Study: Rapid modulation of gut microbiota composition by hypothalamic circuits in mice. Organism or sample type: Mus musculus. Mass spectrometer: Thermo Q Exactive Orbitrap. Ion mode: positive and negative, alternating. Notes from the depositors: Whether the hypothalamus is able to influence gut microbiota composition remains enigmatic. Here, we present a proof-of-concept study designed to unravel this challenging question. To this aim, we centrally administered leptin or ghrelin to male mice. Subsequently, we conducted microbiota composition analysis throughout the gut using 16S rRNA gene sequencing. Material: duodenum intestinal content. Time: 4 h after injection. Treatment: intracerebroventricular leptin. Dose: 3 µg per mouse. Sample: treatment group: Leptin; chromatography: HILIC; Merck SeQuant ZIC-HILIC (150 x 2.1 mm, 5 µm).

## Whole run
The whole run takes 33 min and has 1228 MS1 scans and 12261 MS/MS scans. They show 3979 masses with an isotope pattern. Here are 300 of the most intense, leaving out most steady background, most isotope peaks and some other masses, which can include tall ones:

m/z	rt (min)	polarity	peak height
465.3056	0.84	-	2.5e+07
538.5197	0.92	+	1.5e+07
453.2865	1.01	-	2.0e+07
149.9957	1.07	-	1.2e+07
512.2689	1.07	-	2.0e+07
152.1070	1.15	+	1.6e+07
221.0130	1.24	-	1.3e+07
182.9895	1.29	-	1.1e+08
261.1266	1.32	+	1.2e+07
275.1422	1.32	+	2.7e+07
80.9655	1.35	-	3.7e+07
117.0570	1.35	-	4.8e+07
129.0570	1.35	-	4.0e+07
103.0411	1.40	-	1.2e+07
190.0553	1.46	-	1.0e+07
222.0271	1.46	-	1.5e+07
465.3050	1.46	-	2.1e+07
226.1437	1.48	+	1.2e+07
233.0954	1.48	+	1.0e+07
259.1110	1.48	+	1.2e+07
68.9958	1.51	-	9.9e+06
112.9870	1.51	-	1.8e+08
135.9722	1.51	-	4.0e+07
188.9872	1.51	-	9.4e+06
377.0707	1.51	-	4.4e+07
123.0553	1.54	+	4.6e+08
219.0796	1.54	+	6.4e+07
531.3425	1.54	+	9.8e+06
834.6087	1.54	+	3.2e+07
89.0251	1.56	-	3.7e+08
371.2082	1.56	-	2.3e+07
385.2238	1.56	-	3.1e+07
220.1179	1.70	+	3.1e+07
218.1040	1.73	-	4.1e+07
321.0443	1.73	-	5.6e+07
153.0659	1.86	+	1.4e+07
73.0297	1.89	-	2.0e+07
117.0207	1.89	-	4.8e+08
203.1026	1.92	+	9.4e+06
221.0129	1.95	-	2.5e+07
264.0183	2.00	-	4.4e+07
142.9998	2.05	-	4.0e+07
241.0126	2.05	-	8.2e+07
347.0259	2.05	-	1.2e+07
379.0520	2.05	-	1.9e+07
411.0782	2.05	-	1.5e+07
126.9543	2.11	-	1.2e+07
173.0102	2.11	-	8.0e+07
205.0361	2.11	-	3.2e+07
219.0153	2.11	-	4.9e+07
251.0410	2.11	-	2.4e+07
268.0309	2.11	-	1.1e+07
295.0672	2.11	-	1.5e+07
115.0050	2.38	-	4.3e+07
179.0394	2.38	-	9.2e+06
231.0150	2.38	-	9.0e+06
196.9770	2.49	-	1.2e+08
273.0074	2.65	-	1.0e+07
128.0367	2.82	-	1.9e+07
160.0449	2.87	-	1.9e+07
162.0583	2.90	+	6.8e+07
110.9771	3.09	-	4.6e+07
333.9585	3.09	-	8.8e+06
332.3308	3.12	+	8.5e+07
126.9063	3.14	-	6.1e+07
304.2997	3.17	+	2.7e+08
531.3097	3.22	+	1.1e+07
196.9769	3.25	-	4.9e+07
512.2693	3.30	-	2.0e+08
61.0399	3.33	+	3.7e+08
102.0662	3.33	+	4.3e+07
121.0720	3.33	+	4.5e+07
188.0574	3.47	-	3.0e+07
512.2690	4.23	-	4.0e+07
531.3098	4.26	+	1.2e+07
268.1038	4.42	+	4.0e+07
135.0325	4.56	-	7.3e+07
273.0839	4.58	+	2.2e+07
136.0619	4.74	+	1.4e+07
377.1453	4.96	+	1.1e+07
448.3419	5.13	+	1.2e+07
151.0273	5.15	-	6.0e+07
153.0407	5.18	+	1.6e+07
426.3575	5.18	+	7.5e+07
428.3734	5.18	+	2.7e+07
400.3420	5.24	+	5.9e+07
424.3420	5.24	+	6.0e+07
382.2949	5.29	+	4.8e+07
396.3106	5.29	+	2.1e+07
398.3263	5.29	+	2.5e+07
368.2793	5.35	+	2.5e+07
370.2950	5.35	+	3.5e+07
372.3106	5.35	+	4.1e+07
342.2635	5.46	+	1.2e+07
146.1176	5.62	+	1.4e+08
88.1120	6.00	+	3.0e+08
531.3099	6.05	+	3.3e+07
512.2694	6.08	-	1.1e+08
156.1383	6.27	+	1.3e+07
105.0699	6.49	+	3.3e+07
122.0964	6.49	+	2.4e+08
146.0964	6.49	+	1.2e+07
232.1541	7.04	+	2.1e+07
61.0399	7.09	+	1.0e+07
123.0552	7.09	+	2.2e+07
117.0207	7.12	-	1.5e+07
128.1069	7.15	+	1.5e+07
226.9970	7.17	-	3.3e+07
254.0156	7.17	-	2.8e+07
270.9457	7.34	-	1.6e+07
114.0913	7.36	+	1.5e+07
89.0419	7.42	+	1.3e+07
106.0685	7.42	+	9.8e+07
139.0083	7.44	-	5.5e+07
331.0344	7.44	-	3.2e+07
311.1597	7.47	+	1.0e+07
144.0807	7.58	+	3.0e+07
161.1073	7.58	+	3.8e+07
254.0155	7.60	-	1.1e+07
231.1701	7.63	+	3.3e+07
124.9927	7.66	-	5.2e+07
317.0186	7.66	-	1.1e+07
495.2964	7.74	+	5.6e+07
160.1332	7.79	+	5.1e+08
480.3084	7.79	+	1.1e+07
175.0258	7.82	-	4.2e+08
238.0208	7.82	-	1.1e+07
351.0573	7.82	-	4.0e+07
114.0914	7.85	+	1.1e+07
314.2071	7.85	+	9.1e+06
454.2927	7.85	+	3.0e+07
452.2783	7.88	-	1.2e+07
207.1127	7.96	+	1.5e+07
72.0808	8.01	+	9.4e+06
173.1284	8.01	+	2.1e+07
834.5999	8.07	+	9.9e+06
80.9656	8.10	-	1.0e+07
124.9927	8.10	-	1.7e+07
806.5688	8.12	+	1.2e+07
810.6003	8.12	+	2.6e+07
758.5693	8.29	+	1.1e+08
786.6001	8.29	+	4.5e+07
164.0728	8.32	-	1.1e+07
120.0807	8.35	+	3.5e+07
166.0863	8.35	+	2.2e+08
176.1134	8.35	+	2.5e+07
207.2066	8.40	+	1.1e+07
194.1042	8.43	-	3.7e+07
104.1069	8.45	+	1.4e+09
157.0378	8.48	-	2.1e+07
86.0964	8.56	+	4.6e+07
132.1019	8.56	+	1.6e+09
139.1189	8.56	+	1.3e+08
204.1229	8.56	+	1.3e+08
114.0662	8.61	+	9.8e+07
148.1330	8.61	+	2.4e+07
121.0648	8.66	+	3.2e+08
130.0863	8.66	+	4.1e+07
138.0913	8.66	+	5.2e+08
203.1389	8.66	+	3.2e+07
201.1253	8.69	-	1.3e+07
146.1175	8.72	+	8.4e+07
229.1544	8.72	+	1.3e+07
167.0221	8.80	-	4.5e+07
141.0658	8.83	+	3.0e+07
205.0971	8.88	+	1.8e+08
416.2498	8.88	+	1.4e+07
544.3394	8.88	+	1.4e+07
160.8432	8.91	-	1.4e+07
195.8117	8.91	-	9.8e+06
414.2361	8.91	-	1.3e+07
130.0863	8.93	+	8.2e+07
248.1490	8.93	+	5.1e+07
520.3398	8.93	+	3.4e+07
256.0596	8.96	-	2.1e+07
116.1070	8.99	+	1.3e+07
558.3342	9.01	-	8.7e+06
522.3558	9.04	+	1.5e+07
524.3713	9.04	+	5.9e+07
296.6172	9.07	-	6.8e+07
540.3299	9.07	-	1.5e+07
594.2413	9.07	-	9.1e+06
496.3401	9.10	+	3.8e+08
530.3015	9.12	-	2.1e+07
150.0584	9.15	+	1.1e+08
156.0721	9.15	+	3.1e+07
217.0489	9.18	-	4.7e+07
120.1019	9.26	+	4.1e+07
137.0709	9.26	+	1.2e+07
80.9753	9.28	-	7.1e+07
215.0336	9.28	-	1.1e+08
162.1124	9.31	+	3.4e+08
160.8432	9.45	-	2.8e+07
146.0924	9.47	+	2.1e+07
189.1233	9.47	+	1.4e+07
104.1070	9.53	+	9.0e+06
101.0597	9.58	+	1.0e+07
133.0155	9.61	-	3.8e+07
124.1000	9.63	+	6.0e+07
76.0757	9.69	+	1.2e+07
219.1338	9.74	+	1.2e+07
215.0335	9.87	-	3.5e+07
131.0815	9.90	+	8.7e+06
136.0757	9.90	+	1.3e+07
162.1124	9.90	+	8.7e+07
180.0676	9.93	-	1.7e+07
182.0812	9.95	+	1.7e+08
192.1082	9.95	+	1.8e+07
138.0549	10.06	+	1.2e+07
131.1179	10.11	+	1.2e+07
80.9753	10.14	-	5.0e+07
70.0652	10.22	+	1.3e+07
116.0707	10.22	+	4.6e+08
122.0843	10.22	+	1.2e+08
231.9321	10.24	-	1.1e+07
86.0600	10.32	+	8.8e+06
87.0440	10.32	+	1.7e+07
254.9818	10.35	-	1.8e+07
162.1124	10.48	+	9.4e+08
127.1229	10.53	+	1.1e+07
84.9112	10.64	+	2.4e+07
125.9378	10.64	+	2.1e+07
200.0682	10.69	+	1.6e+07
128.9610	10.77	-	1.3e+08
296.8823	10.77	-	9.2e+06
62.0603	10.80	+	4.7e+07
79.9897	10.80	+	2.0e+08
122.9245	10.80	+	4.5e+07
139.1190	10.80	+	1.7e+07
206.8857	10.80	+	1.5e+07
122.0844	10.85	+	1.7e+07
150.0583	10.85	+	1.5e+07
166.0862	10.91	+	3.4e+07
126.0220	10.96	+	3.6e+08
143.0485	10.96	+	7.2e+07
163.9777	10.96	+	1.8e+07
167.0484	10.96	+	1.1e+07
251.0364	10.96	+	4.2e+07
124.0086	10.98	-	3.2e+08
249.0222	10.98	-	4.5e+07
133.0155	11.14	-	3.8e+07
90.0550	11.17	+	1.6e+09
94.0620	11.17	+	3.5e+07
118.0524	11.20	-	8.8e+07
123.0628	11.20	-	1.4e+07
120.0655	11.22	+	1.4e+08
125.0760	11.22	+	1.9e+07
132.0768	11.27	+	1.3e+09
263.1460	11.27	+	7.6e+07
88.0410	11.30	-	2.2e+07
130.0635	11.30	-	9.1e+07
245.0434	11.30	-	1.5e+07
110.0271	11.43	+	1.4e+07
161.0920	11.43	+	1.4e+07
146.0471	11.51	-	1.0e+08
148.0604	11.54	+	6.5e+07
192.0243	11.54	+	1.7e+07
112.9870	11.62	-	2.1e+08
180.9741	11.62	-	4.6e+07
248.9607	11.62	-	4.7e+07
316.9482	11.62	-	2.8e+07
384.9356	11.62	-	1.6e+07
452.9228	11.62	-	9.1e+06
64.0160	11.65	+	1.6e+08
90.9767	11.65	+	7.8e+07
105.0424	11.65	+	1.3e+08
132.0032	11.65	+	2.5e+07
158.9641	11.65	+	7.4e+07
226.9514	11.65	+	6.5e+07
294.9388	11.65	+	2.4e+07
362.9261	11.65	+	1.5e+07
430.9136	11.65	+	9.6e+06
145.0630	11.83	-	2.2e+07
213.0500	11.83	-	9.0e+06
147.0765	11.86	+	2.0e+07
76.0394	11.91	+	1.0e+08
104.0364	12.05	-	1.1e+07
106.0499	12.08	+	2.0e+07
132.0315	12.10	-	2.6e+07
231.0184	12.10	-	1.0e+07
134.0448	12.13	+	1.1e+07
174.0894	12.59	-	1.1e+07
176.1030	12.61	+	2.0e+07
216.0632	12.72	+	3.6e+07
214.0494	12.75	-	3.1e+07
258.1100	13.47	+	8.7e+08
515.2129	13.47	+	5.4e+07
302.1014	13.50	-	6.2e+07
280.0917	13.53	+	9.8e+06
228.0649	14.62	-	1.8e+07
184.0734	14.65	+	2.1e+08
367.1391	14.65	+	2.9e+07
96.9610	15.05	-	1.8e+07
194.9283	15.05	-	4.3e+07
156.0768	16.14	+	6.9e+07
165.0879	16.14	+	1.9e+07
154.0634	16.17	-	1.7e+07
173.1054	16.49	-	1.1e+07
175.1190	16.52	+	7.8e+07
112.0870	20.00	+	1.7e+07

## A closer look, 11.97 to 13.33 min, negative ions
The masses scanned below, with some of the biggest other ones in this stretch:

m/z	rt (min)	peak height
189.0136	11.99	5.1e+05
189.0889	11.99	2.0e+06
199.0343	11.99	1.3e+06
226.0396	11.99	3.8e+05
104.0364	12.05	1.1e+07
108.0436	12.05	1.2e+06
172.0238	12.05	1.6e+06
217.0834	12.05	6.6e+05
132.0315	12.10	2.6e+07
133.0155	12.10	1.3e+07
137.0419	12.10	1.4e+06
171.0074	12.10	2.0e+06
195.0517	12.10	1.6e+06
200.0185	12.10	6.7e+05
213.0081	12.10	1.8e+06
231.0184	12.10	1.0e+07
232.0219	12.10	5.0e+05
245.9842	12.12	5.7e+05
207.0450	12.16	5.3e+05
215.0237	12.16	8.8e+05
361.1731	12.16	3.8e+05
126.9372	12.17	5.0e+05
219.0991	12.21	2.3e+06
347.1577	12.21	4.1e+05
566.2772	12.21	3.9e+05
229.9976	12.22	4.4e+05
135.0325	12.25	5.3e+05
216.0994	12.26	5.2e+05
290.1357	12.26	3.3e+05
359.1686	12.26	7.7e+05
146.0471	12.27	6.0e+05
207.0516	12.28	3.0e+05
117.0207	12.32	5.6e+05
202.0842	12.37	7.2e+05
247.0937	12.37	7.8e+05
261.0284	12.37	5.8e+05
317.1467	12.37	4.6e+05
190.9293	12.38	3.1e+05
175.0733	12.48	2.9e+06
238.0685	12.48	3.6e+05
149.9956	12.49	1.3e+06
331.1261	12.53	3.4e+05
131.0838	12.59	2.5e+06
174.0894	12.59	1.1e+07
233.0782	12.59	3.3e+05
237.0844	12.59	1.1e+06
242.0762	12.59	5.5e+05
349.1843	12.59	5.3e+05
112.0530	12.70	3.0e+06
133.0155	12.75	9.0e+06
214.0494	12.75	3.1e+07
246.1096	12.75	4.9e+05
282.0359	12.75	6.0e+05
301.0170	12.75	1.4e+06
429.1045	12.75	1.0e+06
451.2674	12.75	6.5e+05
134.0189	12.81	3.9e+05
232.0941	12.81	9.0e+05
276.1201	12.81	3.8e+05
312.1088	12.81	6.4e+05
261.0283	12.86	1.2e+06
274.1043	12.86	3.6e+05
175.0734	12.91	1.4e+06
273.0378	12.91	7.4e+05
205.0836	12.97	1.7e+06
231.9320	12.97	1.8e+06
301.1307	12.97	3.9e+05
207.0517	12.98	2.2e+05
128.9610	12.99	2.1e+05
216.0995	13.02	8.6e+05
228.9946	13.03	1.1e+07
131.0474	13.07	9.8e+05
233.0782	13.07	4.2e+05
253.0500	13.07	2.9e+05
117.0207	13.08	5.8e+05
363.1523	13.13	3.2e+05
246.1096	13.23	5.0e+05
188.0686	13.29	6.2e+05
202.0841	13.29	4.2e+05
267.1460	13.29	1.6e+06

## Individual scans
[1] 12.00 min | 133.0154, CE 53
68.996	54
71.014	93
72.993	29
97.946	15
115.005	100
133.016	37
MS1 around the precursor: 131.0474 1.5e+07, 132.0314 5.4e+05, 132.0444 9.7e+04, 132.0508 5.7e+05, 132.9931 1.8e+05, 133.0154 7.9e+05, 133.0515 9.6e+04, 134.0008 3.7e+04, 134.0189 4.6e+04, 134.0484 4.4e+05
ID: Tentative composition C5HN4O-. This scan alone may not settle the call.

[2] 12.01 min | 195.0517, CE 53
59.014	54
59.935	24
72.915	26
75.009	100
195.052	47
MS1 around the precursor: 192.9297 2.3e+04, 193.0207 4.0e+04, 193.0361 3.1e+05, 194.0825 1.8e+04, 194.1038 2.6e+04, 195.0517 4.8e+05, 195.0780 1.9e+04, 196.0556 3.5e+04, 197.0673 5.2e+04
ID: Tentative composition C6H11O7-. This scan alone may not settle the call.
Peak assignments: 59.014 = C2H3O2- (C4H8O5 lost) | 75.009 = C2H3O3- (C4H8O4 lost) | 195.052 = precursor

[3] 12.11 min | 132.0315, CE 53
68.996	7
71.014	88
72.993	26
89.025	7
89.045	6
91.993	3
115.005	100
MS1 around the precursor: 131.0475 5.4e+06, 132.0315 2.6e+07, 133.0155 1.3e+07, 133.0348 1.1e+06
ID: Losses from the precursor: NH3 to 115.005. Fragments with one fitting formula: 72.993 C2HO3-, 71.014 C3H3O2-. No confident formula. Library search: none.

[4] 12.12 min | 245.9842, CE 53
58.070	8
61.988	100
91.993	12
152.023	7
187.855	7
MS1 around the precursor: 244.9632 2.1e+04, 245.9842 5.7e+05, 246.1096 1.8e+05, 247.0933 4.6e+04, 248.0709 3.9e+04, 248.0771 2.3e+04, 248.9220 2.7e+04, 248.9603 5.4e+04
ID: Tentative formulas, best first: C4H9NO7PS- 0.08. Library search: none.

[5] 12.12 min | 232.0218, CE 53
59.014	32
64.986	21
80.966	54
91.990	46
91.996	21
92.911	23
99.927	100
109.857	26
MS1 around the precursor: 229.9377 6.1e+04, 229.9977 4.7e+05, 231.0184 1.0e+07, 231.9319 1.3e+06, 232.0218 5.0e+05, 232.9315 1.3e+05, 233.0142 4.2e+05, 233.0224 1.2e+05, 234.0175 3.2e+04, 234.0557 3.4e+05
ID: Likely inorganic or metal-containing ion. The spectrum may be mixed.

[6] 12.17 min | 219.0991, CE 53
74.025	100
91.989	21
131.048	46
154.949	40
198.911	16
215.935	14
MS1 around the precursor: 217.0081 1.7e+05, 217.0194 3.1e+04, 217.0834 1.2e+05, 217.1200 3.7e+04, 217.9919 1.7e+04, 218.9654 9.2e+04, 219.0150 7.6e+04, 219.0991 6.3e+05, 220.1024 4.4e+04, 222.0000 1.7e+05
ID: [M-H]- of C8H16N2O5; a weak lead is threonyl-threonine, CC(O)C(N)C(=O)NC(C(=O)O)C(C)O or something close to it.

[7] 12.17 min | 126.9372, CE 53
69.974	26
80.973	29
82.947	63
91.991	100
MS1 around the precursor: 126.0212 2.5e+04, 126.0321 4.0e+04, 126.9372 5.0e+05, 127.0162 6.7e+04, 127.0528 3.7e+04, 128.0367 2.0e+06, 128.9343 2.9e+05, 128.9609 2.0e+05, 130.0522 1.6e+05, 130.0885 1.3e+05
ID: Likely inorganic or metal-containing ion.

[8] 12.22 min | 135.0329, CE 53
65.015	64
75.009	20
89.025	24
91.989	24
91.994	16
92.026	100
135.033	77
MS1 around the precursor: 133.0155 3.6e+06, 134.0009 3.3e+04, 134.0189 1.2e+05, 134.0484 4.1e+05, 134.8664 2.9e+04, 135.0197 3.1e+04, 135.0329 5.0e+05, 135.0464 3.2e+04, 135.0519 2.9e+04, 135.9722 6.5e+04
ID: Losses from the precursor: HNCO to 92.026. No confident formula. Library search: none.

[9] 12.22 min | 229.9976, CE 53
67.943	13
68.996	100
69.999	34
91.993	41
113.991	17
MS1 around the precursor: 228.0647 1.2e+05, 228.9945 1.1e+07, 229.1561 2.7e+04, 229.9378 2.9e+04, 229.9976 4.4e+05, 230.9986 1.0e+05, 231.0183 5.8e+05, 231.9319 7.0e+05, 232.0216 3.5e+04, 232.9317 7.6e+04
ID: Tentative composition C4H3F6O4-. What was isolated is the M+1 isotope of that ion.

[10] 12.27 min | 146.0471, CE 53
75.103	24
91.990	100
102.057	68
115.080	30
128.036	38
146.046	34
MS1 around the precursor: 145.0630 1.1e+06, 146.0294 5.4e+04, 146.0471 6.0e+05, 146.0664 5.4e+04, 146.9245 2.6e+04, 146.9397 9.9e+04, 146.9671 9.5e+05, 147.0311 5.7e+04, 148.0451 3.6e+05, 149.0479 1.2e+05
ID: Losses from the precursor: H2O to 128.036, CO2 to 102.057. No confident formula. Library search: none.

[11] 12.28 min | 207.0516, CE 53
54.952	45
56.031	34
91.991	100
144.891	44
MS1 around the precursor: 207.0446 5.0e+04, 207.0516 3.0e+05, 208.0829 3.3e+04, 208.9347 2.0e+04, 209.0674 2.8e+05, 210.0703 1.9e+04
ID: Tentative composition C7H11O7-. This scan alone may not settle the call. Some main peaks are unassigned, so the spectrum may be mixed.

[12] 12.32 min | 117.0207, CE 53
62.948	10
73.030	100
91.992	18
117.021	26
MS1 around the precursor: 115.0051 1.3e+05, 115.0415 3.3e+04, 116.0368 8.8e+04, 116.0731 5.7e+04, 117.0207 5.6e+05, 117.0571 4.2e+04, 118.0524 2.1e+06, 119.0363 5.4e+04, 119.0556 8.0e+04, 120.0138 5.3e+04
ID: Composition C5HN4-; not identified further. Another ion of the same compound would help confirm this.

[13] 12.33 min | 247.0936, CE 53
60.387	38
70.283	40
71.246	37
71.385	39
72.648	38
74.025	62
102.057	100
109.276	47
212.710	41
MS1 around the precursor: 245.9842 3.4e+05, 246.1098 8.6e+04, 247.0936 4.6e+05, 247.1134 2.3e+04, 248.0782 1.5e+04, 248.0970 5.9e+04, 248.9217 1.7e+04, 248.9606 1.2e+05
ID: Tentative composition C9H15N2O6-. This scan alone may not settle the call. Some main peaks are unassigned, so the spectrum may be mixed.

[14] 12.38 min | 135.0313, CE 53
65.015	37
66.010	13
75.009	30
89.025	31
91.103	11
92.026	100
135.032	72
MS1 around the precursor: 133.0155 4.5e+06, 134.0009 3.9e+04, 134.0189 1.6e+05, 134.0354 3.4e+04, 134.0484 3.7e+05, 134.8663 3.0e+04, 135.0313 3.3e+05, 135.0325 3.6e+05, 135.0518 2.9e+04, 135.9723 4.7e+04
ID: Composition C5H3N4O-; not identified further.
Peak assignments: 65.015 = C3HN2- (C2H2N2O lost) | 92.026 = C4H2N3- (HNCO lost) | 135.032 = precursor

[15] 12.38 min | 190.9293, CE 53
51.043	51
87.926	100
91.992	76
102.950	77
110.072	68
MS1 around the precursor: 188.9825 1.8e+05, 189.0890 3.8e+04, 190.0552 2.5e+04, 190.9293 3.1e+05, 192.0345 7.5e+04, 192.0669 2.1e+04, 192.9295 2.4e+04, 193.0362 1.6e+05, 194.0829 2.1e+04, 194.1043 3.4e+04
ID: Likely inorganic or metal-containing ion. This scan alone may not settle the call.

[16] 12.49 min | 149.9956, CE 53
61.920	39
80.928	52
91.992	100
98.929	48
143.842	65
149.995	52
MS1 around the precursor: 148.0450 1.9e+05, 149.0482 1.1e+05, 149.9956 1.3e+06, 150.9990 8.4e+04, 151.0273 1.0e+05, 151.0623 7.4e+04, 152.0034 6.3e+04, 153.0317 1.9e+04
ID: Likely inorganic or metal-containing ion.

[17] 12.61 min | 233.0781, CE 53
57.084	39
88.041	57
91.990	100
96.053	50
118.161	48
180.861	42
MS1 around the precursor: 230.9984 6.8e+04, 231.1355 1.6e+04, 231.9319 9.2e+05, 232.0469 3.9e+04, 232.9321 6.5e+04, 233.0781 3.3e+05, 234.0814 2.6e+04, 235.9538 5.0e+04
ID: [M-H]- of C8H14N2O6; best candidate, uncertain: Ethylenediaminetriacetic acid, O=C(O)CNCCN(CC(=O)O)CC(=O)O.

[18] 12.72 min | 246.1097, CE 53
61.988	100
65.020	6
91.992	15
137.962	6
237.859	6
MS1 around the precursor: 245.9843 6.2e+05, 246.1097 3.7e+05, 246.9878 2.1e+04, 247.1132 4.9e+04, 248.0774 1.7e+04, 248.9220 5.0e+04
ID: Tentative composition C9H16N3O5-. The spectrum may be mixed.

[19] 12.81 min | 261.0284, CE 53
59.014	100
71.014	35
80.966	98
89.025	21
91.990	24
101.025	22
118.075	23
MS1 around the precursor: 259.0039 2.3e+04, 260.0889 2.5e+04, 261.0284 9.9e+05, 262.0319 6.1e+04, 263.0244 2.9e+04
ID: Ion C6H13O9S-; neutral C6H14O9S, RDBE 0; structure open.
Peak assignments: 59.014 = C2H3O2- | 71.014 = C3H3O2- | 80.966 = HO3S- (C6H12O6 lost) | 89.025 = C3H5O3- (C3H8O6S lost) | 101.025 = C4H5O3-

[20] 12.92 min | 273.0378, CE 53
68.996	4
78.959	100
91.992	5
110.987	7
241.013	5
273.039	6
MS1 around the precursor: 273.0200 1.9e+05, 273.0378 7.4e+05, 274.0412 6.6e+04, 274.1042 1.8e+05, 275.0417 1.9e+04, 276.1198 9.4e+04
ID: Ion C7H14O9P-, likely [M-H]- of C7H15O9P; structure open.
Chance of each structure for C7H15O9P [M-H]-: COP(=O)(O)OC1C(O)C(O)C(O)C(O)C1O: 48% | COP(=O)(O)OC1OC(CO)C(O)C(O)C1O: 9% | COC1C(O)C(O)C(O)C(O)C1OP(=O)(O)O: 4% | none of these: 39%
Peak assignments: 78.959 = O3P- (C7H14O6 lost) | 241.013 = C6H10O8P- (CH4O lost) | 273.039 = precursor

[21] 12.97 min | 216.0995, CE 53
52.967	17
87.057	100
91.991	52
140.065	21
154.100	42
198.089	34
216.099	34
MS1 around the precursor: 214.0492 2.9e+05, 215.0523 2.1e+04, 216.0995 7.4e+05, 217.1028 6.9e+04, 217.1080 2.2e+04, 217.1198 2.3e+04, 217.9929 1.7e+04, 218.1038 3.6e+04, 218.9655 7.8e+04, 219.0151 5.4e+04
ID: [M-H]- of C8H15N3O4; a weak lead is Alanyl-l-glutamine, CC(N)C(=O)NC(CCC(N)=O)C(=O)O or something close to it. Likely class: Carboxylic acids and derivatives.
Peak assignments: 87.057 = C3H7N2O- (C5H7NO3 lost) | 198.089 = C8H12N3O3- (H2O lost) | 216.099 = precursor

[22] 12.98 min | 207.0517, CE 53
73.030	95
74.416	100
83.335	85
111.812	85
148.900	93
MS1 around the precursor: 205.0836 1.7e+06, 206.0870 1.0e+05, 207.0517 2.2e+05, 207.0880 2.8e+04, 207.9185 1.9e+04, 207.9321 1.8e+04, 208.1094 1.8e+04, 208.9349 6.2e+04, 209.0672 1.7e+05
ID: Composition C7H11O7-; not identified further. This scan alone may not settle the call. Some main peaks are unassigned, so the spectrum may be mixed.

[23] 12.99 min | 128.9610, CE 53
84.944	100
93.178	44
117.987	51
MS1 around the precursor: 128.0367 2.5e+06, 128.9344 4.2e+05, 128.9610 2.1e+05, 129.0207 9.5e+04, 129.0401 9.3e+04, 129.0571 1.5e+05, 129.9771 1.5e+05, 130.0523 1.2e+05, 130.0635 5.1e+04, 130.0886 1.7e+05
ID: Likely inorganic or metal-containing ion. This scan alone may not settle the call. The spectrum may be mixed.

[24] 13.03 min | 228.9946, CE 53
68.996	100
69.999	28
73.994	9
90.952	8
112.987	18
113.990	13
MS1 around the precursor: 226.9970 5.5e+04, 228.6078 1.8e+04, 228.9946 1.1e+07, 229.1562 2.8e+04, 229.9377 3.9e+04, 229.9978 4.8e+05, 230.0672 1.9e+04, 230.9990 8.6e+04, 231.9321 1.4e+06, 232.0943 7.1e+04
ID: Tentative composition C4H3F6O4-. This scan alone may not settle the call.
Peak assignments: 68.996 = CF3- (C3H3F3O4 lost)

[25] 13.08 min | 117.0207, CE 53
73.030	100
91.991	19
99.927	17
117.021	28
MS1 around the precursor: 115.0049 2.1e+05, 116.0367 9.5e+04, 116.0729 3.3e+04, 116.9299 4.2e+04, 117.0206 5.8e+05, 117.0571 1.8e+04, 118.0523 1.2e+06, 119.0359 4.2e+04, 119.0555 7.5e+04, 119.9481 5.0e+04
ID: Composition C5HN4-; not identified further. Another ion of the same compound would help confirm this.

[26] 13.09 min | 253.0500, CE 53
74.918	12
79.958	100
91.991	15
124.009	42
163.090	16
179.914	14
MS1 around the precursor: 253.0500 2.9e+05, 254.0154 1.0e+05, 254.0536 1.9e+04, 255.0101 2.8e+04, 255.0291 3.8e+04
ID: Ion C7H13N2O6S-, likely [M-H]- of C7H14N2O6S; structure open. Likely class: Carboxylic acids and derivatives.
Chance of each structure for C7H14N2O6S [M-H]-: Glutaurine, NC(CCC(=O)NCCS(=O)(=O)O)C(=O)O: 46% | none of these: 54%

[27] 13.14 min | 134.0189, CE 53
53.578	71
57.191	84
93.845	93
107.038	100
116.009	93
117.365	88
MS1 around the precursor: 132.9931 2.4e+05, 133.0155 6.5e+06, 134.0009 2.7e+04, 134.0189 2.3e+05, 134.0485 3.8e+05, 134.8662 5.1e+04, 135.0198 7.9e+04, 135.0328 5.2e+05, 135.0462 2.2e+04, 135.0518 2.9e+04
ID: Tentative composition C5HN4O-. What was isolated is the M+1 isotope of that ion. The spectrum may be mixed.

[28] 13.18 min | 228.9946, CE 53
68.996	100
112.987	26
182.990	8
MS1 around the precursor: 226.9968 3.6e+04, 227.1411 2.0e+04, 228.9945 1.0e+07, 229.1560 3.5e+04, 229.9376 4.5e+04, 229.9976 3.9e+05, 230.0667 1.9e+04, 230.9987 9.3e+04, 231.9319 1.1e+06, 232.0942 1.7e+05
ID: Tentative composition C4H3F6O4-.
Peak assignments: 68.996 = CF3- (C3H3F3O4 lost)

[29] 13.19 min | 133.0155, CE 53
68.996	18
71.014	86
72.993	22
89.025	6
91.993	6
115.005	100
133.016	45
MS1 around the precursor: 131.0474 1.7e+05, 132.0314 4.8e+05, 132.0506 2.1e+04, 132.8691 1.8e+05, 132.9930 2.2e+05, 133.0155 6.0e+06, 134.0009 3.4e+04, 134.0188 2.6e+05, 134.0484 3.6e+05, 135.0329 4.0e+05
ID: Tentative composition C5HN4O-. This scan alone may not settle the call.

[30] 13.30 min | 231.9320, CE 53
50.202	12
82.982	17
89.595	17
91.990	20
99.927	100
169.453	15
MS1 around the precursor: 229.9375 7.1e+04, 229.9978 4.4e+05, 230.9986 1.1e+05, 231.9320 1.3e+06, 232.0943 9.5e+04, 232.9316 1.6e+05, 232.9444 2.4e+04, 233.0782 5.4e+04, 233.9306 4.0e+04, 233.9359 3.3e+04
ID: Likely inorganic or metal-containing ion. This scan alone may not settle the call.

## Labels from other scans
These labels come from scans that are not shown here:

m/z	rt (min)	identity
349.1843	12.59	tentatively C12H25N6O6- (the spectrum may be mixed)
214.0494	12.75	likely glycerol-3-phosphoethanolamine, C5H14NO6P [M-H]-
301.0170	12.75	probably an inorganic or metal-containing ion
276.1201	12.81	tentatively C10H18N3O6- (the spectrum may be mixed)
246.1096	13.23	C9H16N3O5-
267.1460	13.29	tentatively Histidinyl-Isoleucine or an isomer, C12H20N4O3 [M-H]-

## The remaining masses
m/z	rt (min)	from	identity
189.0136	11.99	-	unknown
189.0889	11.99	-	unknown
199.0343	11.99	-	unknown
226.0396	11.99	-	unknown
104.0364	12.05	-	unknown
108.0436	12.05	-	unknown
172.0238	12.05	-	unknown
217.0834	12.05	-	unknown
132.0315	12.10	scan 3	unknown
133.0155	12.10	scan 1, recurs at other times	tentatively C5HN4O- (perhaps background, or a peak's tail)
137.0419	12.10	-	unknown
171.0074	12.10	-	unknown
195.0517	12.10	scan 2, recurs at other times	tentatively C6H11O7- (perhaps background, or a peak's tail)
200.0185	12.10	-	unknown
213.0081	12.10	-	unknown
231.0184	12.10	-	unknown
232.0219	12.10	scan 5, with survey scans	probably an isotope peak of 231.0184
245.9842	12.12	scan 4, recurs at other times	unknown (perhaps background, or a peak's tail)
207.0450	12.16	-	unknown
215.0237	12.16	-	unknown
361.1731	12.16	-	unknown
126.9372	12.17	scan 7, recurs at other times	probably an inorganic or metal-containing ion (perhaps background, or a peak's tail)
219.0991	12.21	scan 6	tentatively threonyl-threonine or an isomer, C8H16N2O5 [M-H]-
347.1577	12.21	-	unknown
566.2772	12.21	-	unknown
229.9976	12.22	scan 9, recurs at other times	perhaps an isotope peak of C4H3F6O4- (perhaps background, or a peak's tail)
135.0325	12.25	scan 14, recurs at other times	C5H3N4O- (perhaps background, or a peak's tail)
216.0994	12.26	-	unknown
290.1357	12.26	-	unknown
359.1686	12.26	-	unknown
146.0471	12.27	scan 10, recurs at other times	unknown (perhaps background, or a peak's tail)
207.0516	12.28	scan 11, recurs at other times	tentatively C7H11O7- (the spectrum may be mixed) (perhaps background, or a peak's tail)
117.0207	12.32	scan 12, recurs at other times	probably C5HN4- (perhaps background, or a peak's tail)
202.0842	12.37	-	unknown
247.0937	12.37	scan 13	tentatively C9H15N2O6- (the spectrum may be mixed)
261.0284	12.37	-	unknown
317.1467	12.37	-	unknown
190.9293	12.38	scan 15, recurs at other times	probably an inorganic or metal-containing ion (perhaps background, or a peak's tail)
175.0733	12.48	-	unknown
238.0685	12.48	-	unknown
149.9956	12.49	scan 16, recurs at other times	probably an inorganic or metal-containing ion (perhaps background, or a peak's tail)
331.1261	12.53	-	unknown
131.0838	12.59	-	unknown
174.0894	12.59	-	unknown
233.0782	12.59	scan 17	tentatively Ethylenediaminetriacetic acid, C8H14N2O6 [M-H]-
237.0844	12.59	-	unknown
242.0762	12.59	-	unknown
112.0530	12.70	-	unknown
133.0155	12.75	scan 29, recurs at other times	tentatively C5HN4O- (perhaps background, or a peak's tail)
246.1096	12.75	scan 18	tentatively C9H16N3O5- (the spectrum may be mixed)
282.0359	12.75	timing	probably [M-H+HCOONa]- of the molecule that gives 214.0494 (likely glycerol-3-phosphoethanolamine)
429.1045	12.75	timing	probably [2M-H]- of the molecule that gives 214.0494 (likely glycerol-3-phosphoethanolamine)
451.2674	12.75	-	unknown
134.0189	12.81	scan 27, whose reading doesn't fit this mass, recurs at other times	unknown (perhaps background, or a peak's tail)
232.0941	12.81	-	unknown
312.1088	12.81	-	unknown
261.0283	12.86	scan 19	C6H13O9S-
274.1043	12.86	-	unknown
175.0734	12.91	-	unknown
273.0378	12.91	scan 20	probably C7H15O9P [M-H]-
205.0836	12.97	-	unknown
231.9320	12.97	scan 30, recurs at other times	probably an inorganic or metal-containing ion (perhaps background, or a peak's tail)
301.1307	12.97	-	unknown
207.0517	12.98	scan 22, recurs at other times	probably C7H11O7- (the spectrum may be mixed) (perhaps background, or a peak's tail)
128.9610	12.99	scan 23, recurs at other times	probably an inorganic or metal-containing ion (perhaps background, or a peak's tail)
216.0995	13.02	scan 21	tentatively Alanyl-l-glutamine or an isomer, C8H15N3O4 [M-H]-
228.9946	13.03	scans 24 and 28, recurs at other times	tentatively C4H3F6O4- (perhaps background, or a peak's tail)
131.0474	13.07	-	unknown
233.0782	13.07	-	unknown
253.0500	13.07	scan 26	probably C7H14N2O6S [M-H]-
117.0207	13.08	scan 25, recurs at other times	probably C5HN4- (perhaps background, or a peak's tail)
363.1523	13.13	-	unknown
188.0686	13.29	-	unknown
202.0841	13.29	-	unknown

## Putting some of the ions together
- At 12.75 min, 3 masses probably come from one molecule, likely glycerol-3-phosphoethanolamine (C5H14NO6P): 214.0494 [M-H]-, 282.0359 [M-H+HCOONa]- and 429.1045 [2M-H]-.